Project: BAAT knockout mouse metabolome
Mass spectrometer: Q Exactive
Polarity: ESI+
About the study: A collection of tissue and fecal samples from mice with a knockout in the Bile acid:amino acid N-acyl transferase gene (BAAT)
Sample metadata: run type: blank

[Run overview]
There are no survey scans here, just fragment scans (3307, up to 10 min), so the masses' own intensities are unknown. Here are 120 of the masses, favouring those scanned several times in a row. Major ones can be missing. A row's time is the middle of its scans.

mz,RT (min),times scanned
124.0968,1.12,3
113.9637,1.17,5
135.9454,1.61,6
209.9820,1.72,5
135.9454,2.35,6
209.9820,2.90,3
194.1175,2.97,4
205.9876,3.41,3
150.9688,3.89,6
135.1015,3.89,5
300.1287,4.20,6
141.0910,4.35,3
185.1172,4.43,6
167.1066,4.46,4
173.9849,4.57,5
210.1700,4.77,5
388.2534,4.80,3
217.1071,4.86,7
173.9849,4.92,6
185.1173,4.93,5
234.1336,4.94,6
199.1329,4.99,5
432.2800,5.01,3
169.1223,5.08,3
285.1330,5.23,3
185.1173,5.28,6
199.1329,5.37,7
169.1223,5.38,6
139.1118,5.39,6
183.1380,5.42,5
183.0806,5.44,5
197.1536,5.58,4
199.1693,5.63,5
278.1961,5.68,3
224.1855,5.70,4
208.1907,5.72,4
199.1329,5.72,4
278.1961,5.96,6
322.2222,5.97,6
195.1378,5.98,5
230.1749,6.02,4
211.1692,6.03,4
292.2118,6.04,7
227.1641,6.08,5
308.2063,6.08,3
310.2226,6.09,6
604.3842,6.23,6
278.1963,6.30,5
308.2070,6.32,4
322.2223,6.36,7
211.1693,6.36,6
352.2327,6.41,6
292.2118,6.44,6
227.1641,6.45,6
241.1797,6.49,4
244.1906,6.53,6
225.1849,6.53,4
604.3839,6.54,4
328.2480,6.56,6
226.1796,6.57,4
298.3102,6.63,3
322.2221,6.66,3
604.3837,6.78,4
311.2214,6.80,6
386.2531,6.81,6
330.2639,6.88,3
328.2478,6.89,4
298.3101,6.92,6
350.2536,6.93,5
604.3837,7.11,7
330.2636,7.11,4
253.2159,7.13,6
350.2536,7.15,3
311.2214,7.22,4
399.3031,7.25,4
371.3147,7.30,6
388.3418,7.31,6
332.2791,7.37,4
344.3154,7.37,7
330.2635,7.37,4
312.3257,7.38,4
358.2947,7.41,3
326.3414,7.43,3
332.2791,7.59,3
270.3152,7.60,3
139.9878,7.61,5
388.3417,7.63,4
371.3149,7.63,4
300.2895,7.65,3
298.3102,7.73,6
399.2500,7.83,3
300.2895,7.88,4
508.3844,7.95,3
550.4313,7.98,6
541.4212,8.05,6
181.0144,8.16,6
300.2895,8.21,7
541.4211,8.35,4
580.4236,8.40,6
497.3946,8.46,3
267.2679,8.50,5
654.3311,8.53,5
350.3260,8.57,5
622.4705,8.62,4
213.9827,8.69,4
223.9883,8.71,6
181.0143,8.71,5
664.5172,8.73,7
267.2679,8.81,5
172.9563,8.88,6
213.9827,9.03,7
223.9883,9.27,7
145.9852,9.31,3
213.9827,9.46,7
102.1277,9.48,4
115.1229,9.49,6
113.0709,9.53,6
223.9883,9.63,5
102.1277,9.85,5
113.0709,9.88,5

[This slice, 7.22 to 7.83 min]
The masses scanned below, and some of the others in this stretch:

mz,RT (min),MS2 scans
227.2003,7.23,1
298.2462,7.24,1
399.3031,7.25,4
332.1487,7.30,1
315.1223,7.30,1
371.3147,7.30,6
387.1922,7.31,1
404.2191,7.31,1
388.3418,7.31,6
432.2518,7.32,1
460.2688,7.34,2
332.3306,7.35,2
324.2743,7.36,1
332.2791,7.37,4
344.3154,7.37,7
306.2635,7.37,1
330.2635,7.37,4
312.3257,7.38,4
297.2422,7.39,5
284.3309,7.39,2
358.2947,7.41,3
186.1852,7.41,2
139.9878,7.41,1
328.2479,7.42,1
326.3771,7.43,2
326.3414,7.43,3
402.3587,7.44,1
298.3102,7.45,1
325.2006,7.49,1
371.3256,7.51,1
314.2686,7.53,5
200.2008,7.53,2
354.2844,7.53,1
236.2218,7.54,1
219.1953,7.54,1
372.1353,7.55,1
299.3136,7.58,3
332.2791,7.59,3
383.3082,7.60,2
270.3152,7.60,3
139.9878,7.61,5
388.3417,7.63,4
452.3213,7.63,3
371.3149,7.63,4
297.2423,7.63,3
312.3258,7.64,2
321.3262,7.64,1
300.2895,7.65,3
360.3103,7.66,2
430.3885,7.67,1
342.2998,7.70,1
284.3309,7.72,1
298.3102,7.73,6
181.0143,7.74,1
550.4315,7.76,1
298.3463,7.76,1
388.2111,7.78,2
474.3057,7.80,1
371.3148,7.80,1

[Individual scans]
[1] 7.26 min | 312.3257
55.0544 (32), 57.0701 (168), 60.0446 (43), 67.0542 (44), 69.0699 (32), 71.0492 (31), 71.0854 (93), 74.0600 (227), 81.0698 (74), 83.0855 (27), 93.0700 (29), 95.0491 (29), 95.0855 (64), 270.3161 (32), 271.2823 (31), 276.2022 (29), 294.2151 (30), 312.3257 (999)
Likely formula C20H41NO ([M+H]+, ion C20H42NO+).
Annotated peaks:
  m/z 312.3257 C20H42NO+ precursor
  m/z 270.3161 C18H40N+ (loss of C2H2O)
  m/z 95.0855 C7H11+
  m/z 93.0700 C7H9+
  m/z 83.0855 C6H11+
  m/z 81.0698 C6H9+
  m/z 74.0600 C3H8NO+
  m/z 71.0854 C5H11+
  m/z 71.0492 C4H7O+
  m/z 69.0699 C5H9+
  m/z 67.0542 C5H7+
  m/z 60.0446 C2H6NO+
  m/z 57.0701 C4H9+
  m/z 55.0544 C4H7+

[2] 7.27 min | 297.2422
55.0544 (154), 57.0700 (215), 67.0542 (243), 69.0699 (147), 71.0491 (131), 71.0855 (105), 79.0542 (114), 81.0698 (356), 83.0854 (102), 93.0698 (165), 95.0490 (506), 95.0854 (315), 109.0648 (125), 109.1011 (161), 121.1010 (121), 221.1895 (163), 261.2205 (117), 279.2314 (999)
The ion is C18H33O3+.
Annotated peaks:
  m/z 279.2314 C18H31O2+ (loss of H2O)
  m/z 261.2205 C18H29O+ (loss of 2 H2O)
  m/z 221.1895 C15H25O+ (loss of C3H8O2)
  m/z 121.1010 C9H13+ (loss of C9H20O3)
  m/z 109.1011 C8H13+ (loss of C10H20O3)
  m/z 109.0648 C7H9O+ (loss of C11H24O2)
  m/z 95.0854 C7H11+
  m/z 95.0490 C6H7O+
  m/z 93.0698 C7H9+
  m/z 83.0854 C6H11+
  m/z 81.0698 C6H9+
  m/z 79.0542 C6H7+
  m/z 71.0855 C5H11+
  m/z 71.0491 C4H7O+
  m/z 69.0699 C5H9+
  m/z 67.0542 C5H7+
  m/z 57.0700 C4H9+
  m/z 55.0544 C4H7+

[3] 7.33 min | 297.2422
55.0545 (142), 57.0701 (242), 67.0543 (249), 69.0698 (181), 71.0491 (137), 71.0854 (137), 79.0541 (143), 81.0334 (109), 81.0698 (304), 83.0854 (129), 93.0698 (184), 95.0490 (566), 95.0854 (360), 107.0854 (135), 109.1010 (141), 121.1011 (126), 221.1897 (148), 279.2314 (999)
The ion is C18H33O3+.
Annotated peaks:
  m/z 279.2314 C18H31O2+ (loss of H2O)
  m/z 221.1897 C15H25O+ (loss of C3H8O2)
  m/z 121.1011 C9H13+ (loss of C9H20O3)
  m/z 109.1010 C8H13+ (loss of C10H20O3)
  m/z 107.0854 C8H11+ (loss of C10H22O3)
  m/z 95.0854 C7H11+
  m/z 95.0490 C6H7O+
  m/z 93.0698 C7H9+
  m/z 83.0854 C6H11+
  m/z 81.0698 C6H9+
  m/z 81.0334 C5H5O+
  m/z 79.0541 C6H7+
  m/z 71.0854 C5H11+
  m/z 71.0491 C4H7O+
  m/z 69.0698 C5H9+
  m/z 67.0543 C5H7+
  m/z 57.0701 C4H9+
  m/z 55.0545 C4H7+

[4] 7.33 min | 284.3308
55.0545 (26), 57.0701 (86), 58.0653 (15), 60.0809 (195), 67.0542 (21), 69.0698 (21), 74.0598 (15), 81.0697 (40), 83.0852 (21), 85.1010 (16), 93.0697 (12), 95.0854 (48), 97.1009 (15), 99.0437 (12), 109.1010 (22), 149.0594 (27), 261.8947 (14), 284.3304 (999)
The ion is C19H42N+.
Annotated peaks:
  m/z 284.3304 C19H42N+ precursor
  m/z 97.1009 C7H13+
  m/z 85.1010 C6H13+ (loss of C13H29N)
  m/z 83.0852 C6H11+
  m/z 69.0698 C5H9+
  m/z 57.0701 C4H9+
  m/z 55.0545 C4H7+

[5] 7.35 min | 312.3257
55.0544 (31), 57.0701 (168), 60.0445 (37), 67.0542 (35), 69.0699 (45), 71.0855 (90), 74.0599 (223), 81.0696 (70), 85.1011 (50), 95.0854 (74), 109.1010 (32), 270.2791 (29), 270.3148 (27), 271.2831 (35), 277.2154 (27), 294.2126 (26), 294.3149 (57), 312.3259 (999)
Likely formula C20H41NO ([M+H]+, ion C20H42NO+).
Annotated peaks:
  m/z 312.3259 C20H42NO+ precursor
  m/z 294.3149 C20H40N+ (loss of H2O)
  m/z 270.3148 C18H40N+ (loss of C2H2O)
  m/z 270.2791 C17H36NO+ (loss of C3H6)
  m/z 109.1010 C8H13+
  m/z 95.0854 C7H11+
  m/z 85.1011 C6H13+
  m/z 81.0696 C6H9+
  m/z 74.0599 C3H8NO+
  m/z 71.0855 C5H11+
  m/z 69.0699 C5H9+
  m/z 67.0542 C5H7+
  m/z 60.0445 C2H6NO+
  m/z 57.0701 C4H9+
  m/z 55.0544 C4H7+

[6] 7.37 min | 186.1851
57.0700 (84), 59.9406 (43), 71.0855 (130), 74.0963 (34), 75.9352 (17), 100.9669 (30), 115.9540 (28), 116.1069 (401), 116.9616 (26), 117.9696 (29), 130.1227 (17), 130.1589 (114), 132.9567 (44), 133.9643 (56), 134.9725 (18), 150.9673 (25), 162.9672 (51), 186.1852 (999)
Likely formula C11H23NO ([M+H]+, ion C11H24NO+).
Candidates for C11H23NO [M+H]+, with the chance of each:
  CCC(C)CNC(=O)C(C)C(C)C (in silico), p=0.12
  3-methyl-N-(2-methylbutyl)pentanamide, CCC(C)CNC(=O)CC(C)CC, p=0.08
  N-pentylhexanamide, CCCCCNC(=O)CCCCC, p=0.04
  N-[(2S)-2-methylbutyl]hexanamide, CCCCCC(=O)NCC(C)CC, p=0.04
  other, p=0.72
Annotated peaks:
  m/z 186.1852 C11H24NO+ precursor
  m/z 130.1589 C8H20N+ (loss of C3H4O)
  m/z 130.1227 C7H16NO+ (loss of C4H8)
  m/z 116.1069 C6H14NO+ (loss of C5H10)
  m/z 74.0963 C4H12N+ (loss of C7H12O)
  m/z 71.0855 C5H11+ (loss of C6H13NO)
  m/z 57.0700 C4H9+ (loss of C7H15NO)

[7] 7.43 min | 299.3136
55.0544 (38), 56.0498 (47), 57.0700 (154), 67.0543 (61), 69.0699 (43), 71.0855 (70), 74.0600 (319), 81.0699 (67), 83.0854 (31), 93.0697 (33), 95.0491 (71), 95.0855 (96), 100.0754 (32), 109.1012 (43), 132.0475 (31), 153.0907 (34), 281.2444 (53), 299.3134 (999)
Ion formula probably C19H40NO+. What was isolated is the M+1 isotope of that ion.

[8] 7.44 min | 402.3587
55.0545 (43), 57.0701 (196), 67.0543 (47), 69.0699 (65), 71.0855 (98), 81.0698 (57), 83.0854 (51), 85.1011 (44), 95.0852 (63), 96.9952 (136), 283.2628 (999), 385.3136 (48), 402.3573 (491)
The ion is C23H48NO4+.
Candidates for C23H48NO4 [M]+, with the chance of each:
  2-hexadecanoyloxyethyl-bis(2-hydroxyethyl)-methylazanium, CCCCCCCCCCCCCCCC(=O)OCC[N+](C)(CCO)CCO, p=0.37
  other, p=0.63
Annotated peaks:
  m/z 402.3573 C23H48NO4+ precursor
  m/z 283.2628 C18H35O2+ (loss of C5H13NO2)
  m/z 95.0852 C7H11+
  m/z 85.1011 C6H13+
  m/z 83.0854 C6H11+
  m/z 81.0698 C6H9+
  m/z 71.0855 C5H11+
  m/z 69.0699 C5H9+
  m/z 67.0543 C5H7+
  m/z 57.0701 C4H9+
  m/z 55.0545 C4H7+

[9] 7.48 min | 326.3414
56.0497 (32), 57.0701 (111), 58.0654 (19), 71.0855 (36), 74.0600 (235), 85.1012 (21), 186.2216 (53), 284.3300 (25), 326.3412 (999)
The ion is C21H44NO+.
Annotated peaks:
  m/z 326.3412 C21H44NO+ precursor
  m/z 284.3300 C19H42N+ (loss of C2H2O)
  m/z 186.2216 C12H28N+ (loss of C9H16O)
  m/z 85.1012 C6H13+
  m/z 74.0600 C3H8NO+
  m/z 71.0855 C5H11+
  m/z 58.0654 C3H8N+
  m/z 57.0701 C4H9+
  m/z 56.0497 C3H6N+

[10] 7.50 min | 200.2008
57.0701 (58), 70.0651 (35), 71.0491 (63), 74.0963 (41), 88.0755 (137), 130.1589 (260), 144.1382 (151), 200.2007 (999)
Likely formula C12H25NO ([M+H]+, ion C12H26NO+).
Candidates for C12H25NO [M+H]+, with the chance of each:
  N,N-dibutylbutanamide, CCCCN(CCCC)C(=O)CCC, p=0.47
  other, p=0.53
Annotated peaks:
  m/z 200.2007 C12H26NO+ precursor
  m/z 144.1382 C8H18NO+ (loss of C4H8)
  m/z 130.1589 C8H20N+ (loss of C4H6O)
  m/z 88.0755 C4H10NO+ (loss of C8H16)
  m/z 74.0963 C4H12N+ (loss of C8H14O)
  m/z 71.0491 C4H7O+ (loss of C8H19N)
  m/z 70.0651 C4H8N+ (loss of C8H18O)
  m/z 57.0701 C4H9+ (loss of C8H17NO)

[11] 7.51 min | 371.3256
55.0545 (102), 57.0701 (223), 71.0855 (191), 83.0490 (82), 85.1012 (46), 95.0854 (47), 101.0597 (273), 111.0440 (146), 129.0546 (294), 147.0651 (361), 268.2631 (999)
The ion is C21H43N2O3+. Likely class: Carboxylic acids and derivatives.
Annotated peaks:
  m/z 268.2631 C17H34NO+ (loss of C4H9NO2)
  m/z 129.0546 C6H9O3+
  m/z 111.0440 C6H7O2+
  m/z 101.0597 C5H9O2+
  m/z 95.0854 C7H11+
  m/z 85.1012 C6H13+
  m/z 83.0490 C5H7O+
  m/z 71.0855 C5H11+
  m/z 57.0701 C4H9+
  m/z 55.0545 C4H7+

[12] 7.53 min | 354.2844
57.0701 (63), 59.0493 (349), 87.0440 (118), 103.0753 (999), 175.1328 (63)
Likely formula C17H36O6 ([M+NH4]+, ion C17H40NO6+). Likely class: Organooxygen compounds.
Candidates for C17H36O6 [M+NH4]+, with the chance of each:
  CCCCOCCOCCOCOCCOCCOCCCC, p=0.42
  other, p=0.58
Annotated peaks:
  m/z 175.1328 C9H19O3+
  m/z 103.0753 C5H11O2+
  m/z 87.0440 C4H7O2+
  m/z 59.0493 C3H7O+
  m/z 57.0701 C4H9+

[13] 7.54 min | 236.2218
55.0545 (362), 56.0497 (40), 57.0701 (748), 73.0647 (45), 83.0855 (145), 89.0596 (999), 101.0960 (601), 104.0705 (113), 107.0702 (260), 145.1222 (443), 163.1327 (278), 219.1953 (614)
[M+NH4]+ of C12H26O3, probably 1-[2-(2-butoxyethoxy)ethoxy]butane, CCCCOCCOCCOCCCC. Likely class: Organooxygen compounds.
Candidates for C12H26O3 [M+NH4]+, with the chance of each:
  1-[2-(2-butoxyethoxy)ethoxy]butane, CCCCOCCOCCOCCCC, p=0.78
  other, p=0.22
Annotated peaks:
  m/z 219.1953 C12H27O3+ (loss of NH3)
  m/z 163.1327 C8H19O3+ (piece *OCCOCCOCCCC)
  m/z 107.0702 C4H11O3+ (loss of C8H19N)
  m/z 101.0960 C6H13O+ (piece *CCOCCCC)
  m/z 83.0855 C6H11+
  m/z 73.0647 C4H9O+ (piece *OCCCC)
  m/z 57.0701 C4H9+ (piece *CCCC)
  m/z 55.0545 C4H7+

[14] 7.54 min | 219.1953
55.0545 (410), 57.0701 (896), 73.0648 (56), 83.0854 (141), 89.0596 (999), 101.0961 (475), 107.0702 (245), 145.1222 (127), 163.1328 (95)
Appears at about the same time as scan 13, and the two masses fit one molecule, C12H26O3, as [M+NH4]+ there and [M+H]+ here. That would make the ion C12H27O3+.
Annotated peaks:
  m/z 163.1328 C8H19O3+ (loss of C4H8)
  m/z 145.1222 C8H17O2+ (loss of C4H10O)
  m/z 107.0702 C4H11O3+ (loss of C8H16)
  m/z 101.0961 C6H13O+ (loss of C6H14O2)
  m/z 83.0854 C6H11+
  m/z 73.0648 C4H9O+ (loss of C8H18O2)
  m/z 57.0701 C4H9+ (loss of C8H18O3)
  m/z 55.0545 C4H7+

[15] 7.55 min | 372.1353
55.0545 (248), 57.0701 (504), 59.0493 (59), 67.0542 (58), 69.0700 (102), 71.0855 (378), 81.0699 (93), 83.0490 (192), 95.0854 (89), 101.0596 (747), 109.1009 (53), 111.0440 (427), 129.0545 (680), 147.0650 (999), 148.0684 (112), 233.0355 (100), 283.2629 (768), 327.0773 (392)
Ion formula probably C19H19FN3O4+.
Annotated peaks:
  m/z 327.0773 C17H12FN2O4+ (loss of C2H7N)
  m/z 233.0355 C11H6FN2O3+ (loss of C8H13NO)
  m/z 147.0650 C6H11O4+
  m/z 129.0545 C6H9O3+
  m/z 111.0440 C6H7O2+
  m/z 109.1009 C8H13+
  m/z 101.0596 C5H9O2+
  m/z 95.0854 C7H11+
  m/z 83.0490 C5H7O+
  m/z 81.0699 C6H9+
  m/z 71.0855 C5H11+
  m/z 69.0700 C5H9+
  m/z 67.0542 C5H7+
  m/z 59.0493 C3H7O+
  m/z 57.0701 C4H9+
  m/z 55.0545 C4H7+

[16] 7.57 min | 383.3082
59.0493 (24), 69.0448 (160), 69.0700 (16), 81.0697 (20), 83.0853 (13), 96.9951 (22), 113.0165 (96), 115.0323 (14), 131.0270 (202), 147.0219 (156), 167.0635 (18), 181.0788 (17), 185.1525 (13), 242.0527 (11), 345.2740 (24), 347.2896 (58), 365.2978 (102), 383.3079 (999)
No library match. No confident formula. Neutral losses: H2O to 365.2978. Low-mass fragments fit 83.0853 C6H11+, 81.0697 C6H9+, 69.0700 C5H9+, 69.0448 C3H5N2+, 59.0493 C3H7O+.

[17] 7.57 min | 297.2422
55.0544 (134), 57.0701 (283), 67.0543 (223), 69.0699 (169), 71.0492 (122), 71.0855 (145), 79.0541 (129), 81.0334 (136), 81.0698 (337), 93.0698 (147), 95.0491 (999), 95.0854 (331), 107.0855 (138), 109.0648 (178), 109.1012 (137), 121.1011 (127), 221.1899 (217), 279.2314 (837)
The ion is C18H33O3+.
Annotated peaks:
  m/z 279.2314 C18H31O2+ (loss of H2O)
  m/z 221.1899 C15H25O+ (loss of C3H8O2)
  m/z 121.1011 C9H13+ (loss of C9H20O3)
  m/z 109.1012 C8H13+ (loss of C10H20O3)
  m/z 109.0648 C7H9O+ (loss of C11H24O2)
  m/z 107.0855 C8H11+ (loss of C10H22O3)
  m/z 95.0854 C7H11+
  m/z 95.0491 C6H7O+
  m/z 93.0698 C7H9+
  m/z 81.0698 C6H9+
  m/z 81.0334 C5H5O+
  m/z 79.0541 C6H7+
  m/z 71.0855 C5H11+
  m/z 71.0492 C4H7O+
  m/z 69.0699 C5H9+
  m/z 67.0543 C5H7+
  m/z 57.0701 C4H9+
  m/z 55.0544 C4H7+

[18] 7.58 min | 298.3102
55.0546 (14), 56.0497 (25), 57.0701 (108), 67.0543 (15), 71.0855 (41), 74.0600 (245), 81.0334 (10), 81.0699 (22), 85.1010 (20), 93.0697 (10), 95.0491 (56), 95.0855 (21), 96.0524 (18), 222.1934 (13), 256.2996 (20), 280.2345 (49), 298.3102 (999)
Likely formula C19H39NO ([M+H]+, ion C19H40NO+).
Candidates for C19H39NO [M+H]+, with the chance of each:
  N-hexadecyl-N-methylacetamide, CCCCCCCCCCCCCCCCN(C)C(C)=O, p=0.10
  other, p=0.90
Annotated peaks:
  m/z 298.3102 C19H40NO+ precursor
  m/z 256.2996 C17H38N+ (loss of C2H2O)
  m/z 95.0855 C7H11+
  m/z 93.0697 C7H9+
  m/z 85.1010 C6H13+
  m/z 81.0699 C6H9+
  m/z 74.0600 C3H8NO+
  m/z 71.0855 C5H11+
  m/z 67.0543 C5H7+
  m/z 57.0701 C4H9+
  m/z 56.0497 C3H6N+
  m/z 55.0546 C4H7+

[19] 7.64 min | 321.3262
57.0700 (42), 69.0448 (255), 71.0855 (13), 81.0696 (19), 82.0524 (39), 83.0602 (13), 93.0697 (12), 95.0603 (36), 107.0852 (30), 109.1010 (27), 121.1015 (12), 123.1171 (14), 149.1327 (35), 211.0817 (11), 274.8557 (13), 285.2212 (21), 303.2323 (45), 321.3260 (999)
Ion formula probably C21H41N2+.
Candidates for C21H40N2 [M+H]+, with the chance of each:
  1-octadecylimidazole, CCCCCCCCCCCCCCCCCCn1ccnc1, p=0.11
  other, p=0.89
Annotated peaks:
  m/z 321.3260 C21H41N2+ precursor
  m/z 149.1327 C11H17+ (loss of C10H24N2)
  m/z 123.1171 C9H15+ (loss of C12H26N2)
  m/z 121.1015 C9H13+
  m/z 109.1010 C8H13+
  m/z 107.0852 C8H11+
  m/z 95.0603 C5H7N2+
  m/z 93.0697 C7H9+
  m/z 83.0602 C4H7N2+
  m/z 81.0696 C6H9+
  m/z 71.0855 C5H11+
  m/z 69.0448 C3H5N2+
  m/z 57.0700 C4H9+

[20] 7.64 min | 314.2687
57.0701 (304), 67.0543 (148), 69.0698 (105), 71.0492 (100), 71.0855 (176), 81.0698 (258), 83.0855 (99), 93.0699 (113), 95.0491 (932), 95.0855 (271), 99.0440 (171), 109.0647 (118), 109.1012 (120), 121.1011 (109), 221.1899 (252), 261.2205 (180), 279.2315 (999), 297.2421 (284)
The ion is C18H36NO3+.
Annotated peaks:
  m/z 297.2421 C18H33O3+ (loss of NH3)
  m/z 279.2315 C18H31O2+ (loss of H2O + NH3)
  m/z 261.2205 C18H29O+ (loss of 2 H2O + NH3)
  m/z 221.1899 C15H25O+
  m/z 121.1011 C9H13+
  m/z 109.1012 C8H13+
  m/z 109.0647 C7H9O+
  m/z 99.0440 C5H7O2+
  m/z 95.0855 C7H11+
  m/z 95.0491 C6H7O+
  m/z 93.0699 C7H9+
  m/z 83.0855 C6H11+
  m/z 81.0698 C6H9+
  m/z 71.0855 C5H11+
  m/z 71.0492 C4H7O+
  m/z 69.0698 C5H9+
  m/z 67.0543 C5H7+
  m/z 57.0701 C4H9+

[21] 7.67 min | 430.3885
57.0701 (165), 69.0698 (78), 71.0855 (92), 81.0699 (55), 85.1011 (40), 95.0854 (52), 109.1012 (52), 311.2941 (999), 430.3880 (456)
The ion is C25H52NO4+. Likely class: Fatty Acyls.
Annotated peaks:
  m/z 430.3880 C25H52NO4+ precursor
  m/z 311.2941 C20H39O2+ (loss of C5H13NO2)
  m/z 109.1012 C8H13+
  m/z 95.0854 C7H11+
  m/z 85.1011 C6H13+
  m/z 81.0699 C6H9+
  m/z 71.0855 C5H11+
  m/z 69.0698 C5H9+
  m/z 57.0701 C4H9+

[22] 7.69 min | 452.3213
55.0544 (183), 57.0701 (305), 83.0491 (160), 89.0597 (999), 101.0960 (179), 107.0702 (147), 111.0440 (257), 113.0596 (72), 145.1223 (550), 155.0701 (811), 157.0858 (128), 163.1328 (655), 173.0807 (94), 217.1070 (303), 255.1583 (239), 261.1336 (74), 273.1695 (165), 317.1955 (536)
[M+NH4]+ of C22H42O8, probably Bis[2-(2-butoxyethoxy)ethyl] hexandioate, CCCCOCCOCCOC(=O)CCCCC(=O)OCCOCCOCCCC.
Candidates for C22H42O8 [M+NH4]+, with the chance of each:
  Bis[2-(2-butoxyethoxy)ethyl] hexandioate, CCCCOCCOCCOC(=O)CCCCC(=O)OCCOCCOCCCC, p=0.71
  bis[2-(2-butoxyethoxy)ethyl] 2-propylpropanedioate, CCCCOCCOCCOC(=O)C(CCC)C(=O)OCCOCCOCCCC, p=0.03
  other, p=0.26
Annotated peaks:
  m/z 217.1070 C10H17O5+
  m/z 173.0807 C8H13O4+
  m/z 163.1328 C8H19O3+ (piece *OCCOCCOCCCC)
  m/z 157.0858 C8H13O3+
  m/z 155.0701 C8H11O3+
  m/z 145.1223 C8H17O2+ (piece *CCOCCOCCCC)
  m/z 113.0596 C6H9O2+
  m/z 111.0440 C6H7O2+
  m/z 107.0702 C4H11O3+
  m/z 101.0960 C6H13O+ (piece *CCOCCCC)
  m/z 89.0597 C4H9O2+
  m/z 83.0491 C5H7O+
  m/z 57.0701 C4H9+ (piece *CCCC)
  m/z 55.0544 C4H7+

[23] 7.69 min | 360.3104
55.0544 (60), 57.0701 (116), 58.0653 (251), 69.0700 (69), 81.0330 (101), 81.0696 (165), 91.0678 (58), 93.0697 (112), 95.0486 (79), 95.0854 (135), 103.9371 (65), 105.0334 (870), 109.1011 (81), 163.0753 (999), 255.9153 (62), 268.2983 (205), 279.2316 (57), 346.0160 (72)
The ion is C20H42NO4+. This ion alone may not settle the call.
Annotated peaks:
  m/z 279.2316 C18H31O2+
  m/z 109.1011 C8H13+
  m/z 105.0334 C7H5O+
  m/z 95.0854 C7H11+
  m/z 95.0486 C6H7O+
  m/z 93.0697 C7H9+
  m/z 81.0696 C6H9+
  m/z 81.0330 C5H5O+
  m/z 69.0700 C5H9+
  m/z 58.0653 C3H8N+
  m/z 57.0701 C4H9+
  m/z 55.0544 C4H7+

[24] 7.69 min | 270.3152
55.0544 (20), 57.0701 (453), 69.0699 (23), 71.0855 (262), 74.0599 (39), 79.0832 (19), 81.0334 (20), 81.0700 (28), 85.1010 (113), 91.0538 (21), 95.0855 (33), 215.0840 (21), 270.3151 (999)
The ion is C18H40N+. Likely class: Organonitrogen compounds.
Annotated peaks:
  m/z 270.3151 C18H40N+ precursor
  m/z 85.1010 C6H13+ (loss of C12H27N)
  m/z 71.0855 C5H11+ (loss of C13H29N)
  m/z 69.0699 C5H9+
  m/z 57.0701 C4H9+
  m/z 55.0544 C4H7+

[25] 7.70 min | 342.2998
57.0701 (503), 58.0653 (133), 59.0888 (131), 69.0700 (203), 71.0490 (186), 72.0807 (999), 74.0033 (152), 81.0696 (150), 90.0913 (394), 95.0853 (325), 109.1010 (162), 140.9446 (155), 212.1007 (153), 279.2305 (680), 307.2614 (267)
The ion is C20H40NO3+.
Annotated peaks:
  m/z 279.2305 C18H31O2+
  m/z 109.1010 C8H13+
  m/z 95.0853 C7H11+
  m/z 90.0913 C4H12NO+
  m/z 81.0696 C6H9+
  m/z 72.0807 C4H10N+
  m/z 71.0490 C4H7O+
  m/z 69.0700 C5H9+
  m/z 58.0653 C3H8N+
  m/z 57.0701 C4H9+

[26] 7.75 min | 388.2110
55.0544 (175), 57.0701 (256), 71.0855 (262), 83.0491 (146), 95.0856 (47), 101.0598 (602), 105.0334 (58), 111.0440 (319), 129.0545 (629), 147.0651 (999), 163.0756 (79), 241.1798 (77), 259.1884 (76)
Ion formula probably C22H30NO5+.
Annotated peaks:
  m/z 241.1798 C14H25O3+ (loss of C8H5NO2)
  m/z 163.0756 C10H11O2+
  m/z 147.0651 C6H11O4+
  m/z 129.0545 C6H9O3+
  m/z 111.0440 C6H7O2+
  m/z 105.0334 C7H5O+
  m/z 101.0598 C5H9O2+
  m/z 95.0856 C7H11+
  m/z 83.0491 C5H7O+
  m/z 71.0855 C5H11+
  m/z 57.0701 C4H9+
  m/z 55.0544 C4H7+

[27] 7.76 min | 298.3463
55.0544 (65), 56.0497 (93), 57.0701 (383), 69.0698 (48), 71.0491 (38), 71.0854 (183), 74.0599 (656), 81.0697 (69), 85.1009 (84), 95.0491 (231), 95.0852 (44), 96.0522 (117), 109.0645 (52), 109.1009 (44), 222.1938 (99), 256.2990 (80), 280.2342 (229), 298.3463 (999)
Ion formula probably C20H44N+.

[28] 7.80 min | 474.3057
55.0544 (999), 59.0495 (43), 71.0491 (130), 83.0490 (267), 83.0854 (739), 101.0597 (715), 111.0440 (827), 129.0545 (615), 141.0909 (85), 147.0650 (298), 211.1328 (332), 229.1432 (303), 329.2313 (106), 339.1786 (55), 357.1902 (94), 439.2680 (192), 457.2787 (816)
Likely formula C24H40O8 ([M+NH4]+, ion C24H44NO8+).
Candidates for C24H40O8 [M+NH4]+, with the chance of each:
  O=C1CCCCC(=O)OCCCCCCOC(=O)CCCCC(=O)OCCCCCCO1 (in silico), p=0.20
  other, p=0.80
Annotated peaks:
  m/z 457.2787 C24H41O8+ (loss of NH3)
  m/z 439.2680 C24H39O7+ (loss of H2O + NH3)
  m/z 357.1902 C18H29O7+ (loss of C6H15NO)
  m/z 329.2313 C18H33O5+ (loss of C6H11NO3)
  m/z 229.1432 C12H21O4+
  m/z 211.1328 C12H19O3+
  m/z 147.0650 C6H11O4+
  m/z 141.0909 C8H13O2+
  m/z 129.0545 C6H9O3+
  m/z 111.0440 C6H7O2+
  m/z 101.0597 C5H9O2+
  m/z 83.0854 C6H11+
  m/z 83.0490 C5H7O+
  m/z 71.0491 C4H7O+
  m/z 59.0495 C3H7O+
  m/z 55.0544 C4H7+

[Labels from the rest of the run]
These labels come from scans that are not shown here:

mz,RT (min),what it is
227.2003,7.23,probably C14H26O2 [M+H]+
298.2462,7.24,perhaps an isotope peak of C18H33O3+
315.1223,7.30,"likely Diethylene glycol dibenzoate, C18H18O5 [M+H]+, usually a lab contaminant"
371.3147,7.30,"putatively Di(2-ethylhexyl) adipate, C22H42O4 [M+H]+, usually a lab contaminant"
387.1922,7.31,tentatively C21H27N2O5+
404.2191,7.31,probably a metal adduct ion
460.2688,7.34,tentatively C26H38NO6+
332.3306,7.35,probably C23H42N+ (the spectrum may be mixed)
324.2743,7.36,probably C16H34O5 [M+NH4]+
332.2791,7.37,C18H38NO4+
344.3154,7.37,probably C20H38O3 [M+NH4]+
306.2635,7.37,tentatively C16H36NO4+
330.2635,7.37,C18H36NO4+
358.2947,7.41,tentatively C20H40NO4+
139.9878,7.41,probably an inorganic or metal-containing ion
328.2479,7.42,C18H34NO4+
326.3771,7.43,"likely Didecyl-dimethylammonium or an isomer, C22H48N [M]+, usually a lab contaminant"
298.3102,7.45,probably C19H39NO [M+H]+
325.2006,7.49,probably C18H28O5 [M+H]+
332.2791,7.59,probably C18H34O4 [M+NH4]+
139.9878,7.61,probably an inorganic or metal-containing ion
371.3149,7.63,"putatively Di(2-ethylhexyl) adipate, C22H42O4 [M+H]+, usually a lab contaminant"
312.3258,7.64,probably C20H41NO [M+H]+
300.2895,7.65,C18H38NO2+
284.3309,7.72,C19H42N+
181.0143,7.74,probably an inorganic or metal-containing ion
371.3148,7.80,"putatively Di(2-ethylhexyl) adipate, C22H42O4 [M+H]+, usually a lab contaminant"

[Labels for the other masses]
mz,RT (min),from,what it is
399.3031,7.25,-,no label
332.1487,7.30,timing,"probably [M+NH4]+ of the molecule that gives 315.1223 (likely Diethylene glycol dibenzoate), usually a lab contaminant"
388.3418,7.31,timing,"probably [M+NH4]+ of the molecule that gives 371.3147 (putatively Di(2-ethylhexyl) adipate), usually a lab contaminant"
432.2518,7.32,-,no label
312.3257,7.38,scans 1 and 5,probably C20H41NO [M+H]+
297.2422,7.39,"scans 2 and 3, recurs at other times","C18H33O3+ (perhaps background, or a peak's tail)"
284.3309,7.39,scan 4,C19H42N+
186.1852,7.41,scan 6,probably C11H23NO [M+H]+
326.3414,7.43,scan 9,C21H44NO+
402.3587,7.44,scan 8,C23H48NO4+
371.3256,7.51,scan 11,C21H43N2O3+
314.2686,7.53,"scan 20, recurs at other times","C18H36NO3+ (perhaps background, or a peak's tail)"
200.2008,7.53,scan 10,probably C12H25NO [M+H]+
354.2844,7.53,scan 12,probably C17H36O6 [M+NH4]+
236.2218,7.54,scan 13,"likely 1-[2-(2-butoxyethoxy)ethoxy]butane, C12H26O3 [M+NH4]+, usually a lab contaminant"
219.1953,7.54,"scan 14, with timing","probably [M+H]+ of the molecule that gives 236.2218 (likely 1-[2-(2-butoxyethoxy)ethoxy]butane), usually a lab contaminant"
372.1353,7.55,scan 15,tentatively C19H19FN3O4+
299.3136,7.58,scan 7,perhaps an isotope peak of C19H40NO+
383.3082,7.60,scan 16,no label
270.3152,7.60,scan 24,C18H40N+
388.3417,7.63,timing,"probably [M+NH4]+ of the molecule that gives 371.3149 (putatively Di(2-ethylhexyl) adipate), usually a lab contaminant"
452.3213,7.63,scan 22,"likely Bis[2-(2-butoxyethoxy)ethyl] hexandioate, C22H42O8 [M+NH4]+, usually a lab contaminant"
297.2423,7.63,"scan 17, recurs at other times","C18H33O3+ (perhaps background, or a peak's tail)"
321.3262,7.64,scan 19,tentatively C21H41N2+
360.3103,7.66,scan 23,probably C20H42NO4+
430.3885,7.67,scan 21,C25H52NO4+
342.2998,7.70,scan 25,C20H40NO3+
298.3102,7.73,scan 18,probably C19H39NO [M+H]+
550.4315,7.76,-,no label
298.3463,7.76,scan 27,tentatively C20H44N+
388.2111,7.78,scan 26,tentatively C22H30NO5+
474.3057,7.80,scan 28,probably C24H40O8 [M+NH4]+

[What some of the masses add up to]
- At 7.30 min, 2 masses probably come from one molecule, likely Diethylene glycol dibenzoate (C18H18O5), usually a lab contaminant: 315.1223 [M+H]+ and 332.1487 [M+NH4]+.
- At 7.30 min, 2 masses probably come from one molecule, putatively Di(2-ethylhexyl) adipate (C22H42O4), usually a lab contaminant: 371.3147 [M+H]+ and 388.3418 [M+NH4]+.
- At 7.54 min, 2 masses probably come from one molecule, likely 1-[2-(2-butoxyethoxy)ethoxy]butane (C12H26O3), usually a lab contaminant: 236.2218 [M+NH4]+ and 219.1953 [M+H]+.
- At 7.63 min, 2 masses probably come from one molecule, putatively Di(2-ethylhexyl) adipate (C22H42O4), usually a lab contaminant: 371.3149 [M+H]+ and 388.3417 [M+NH4]+.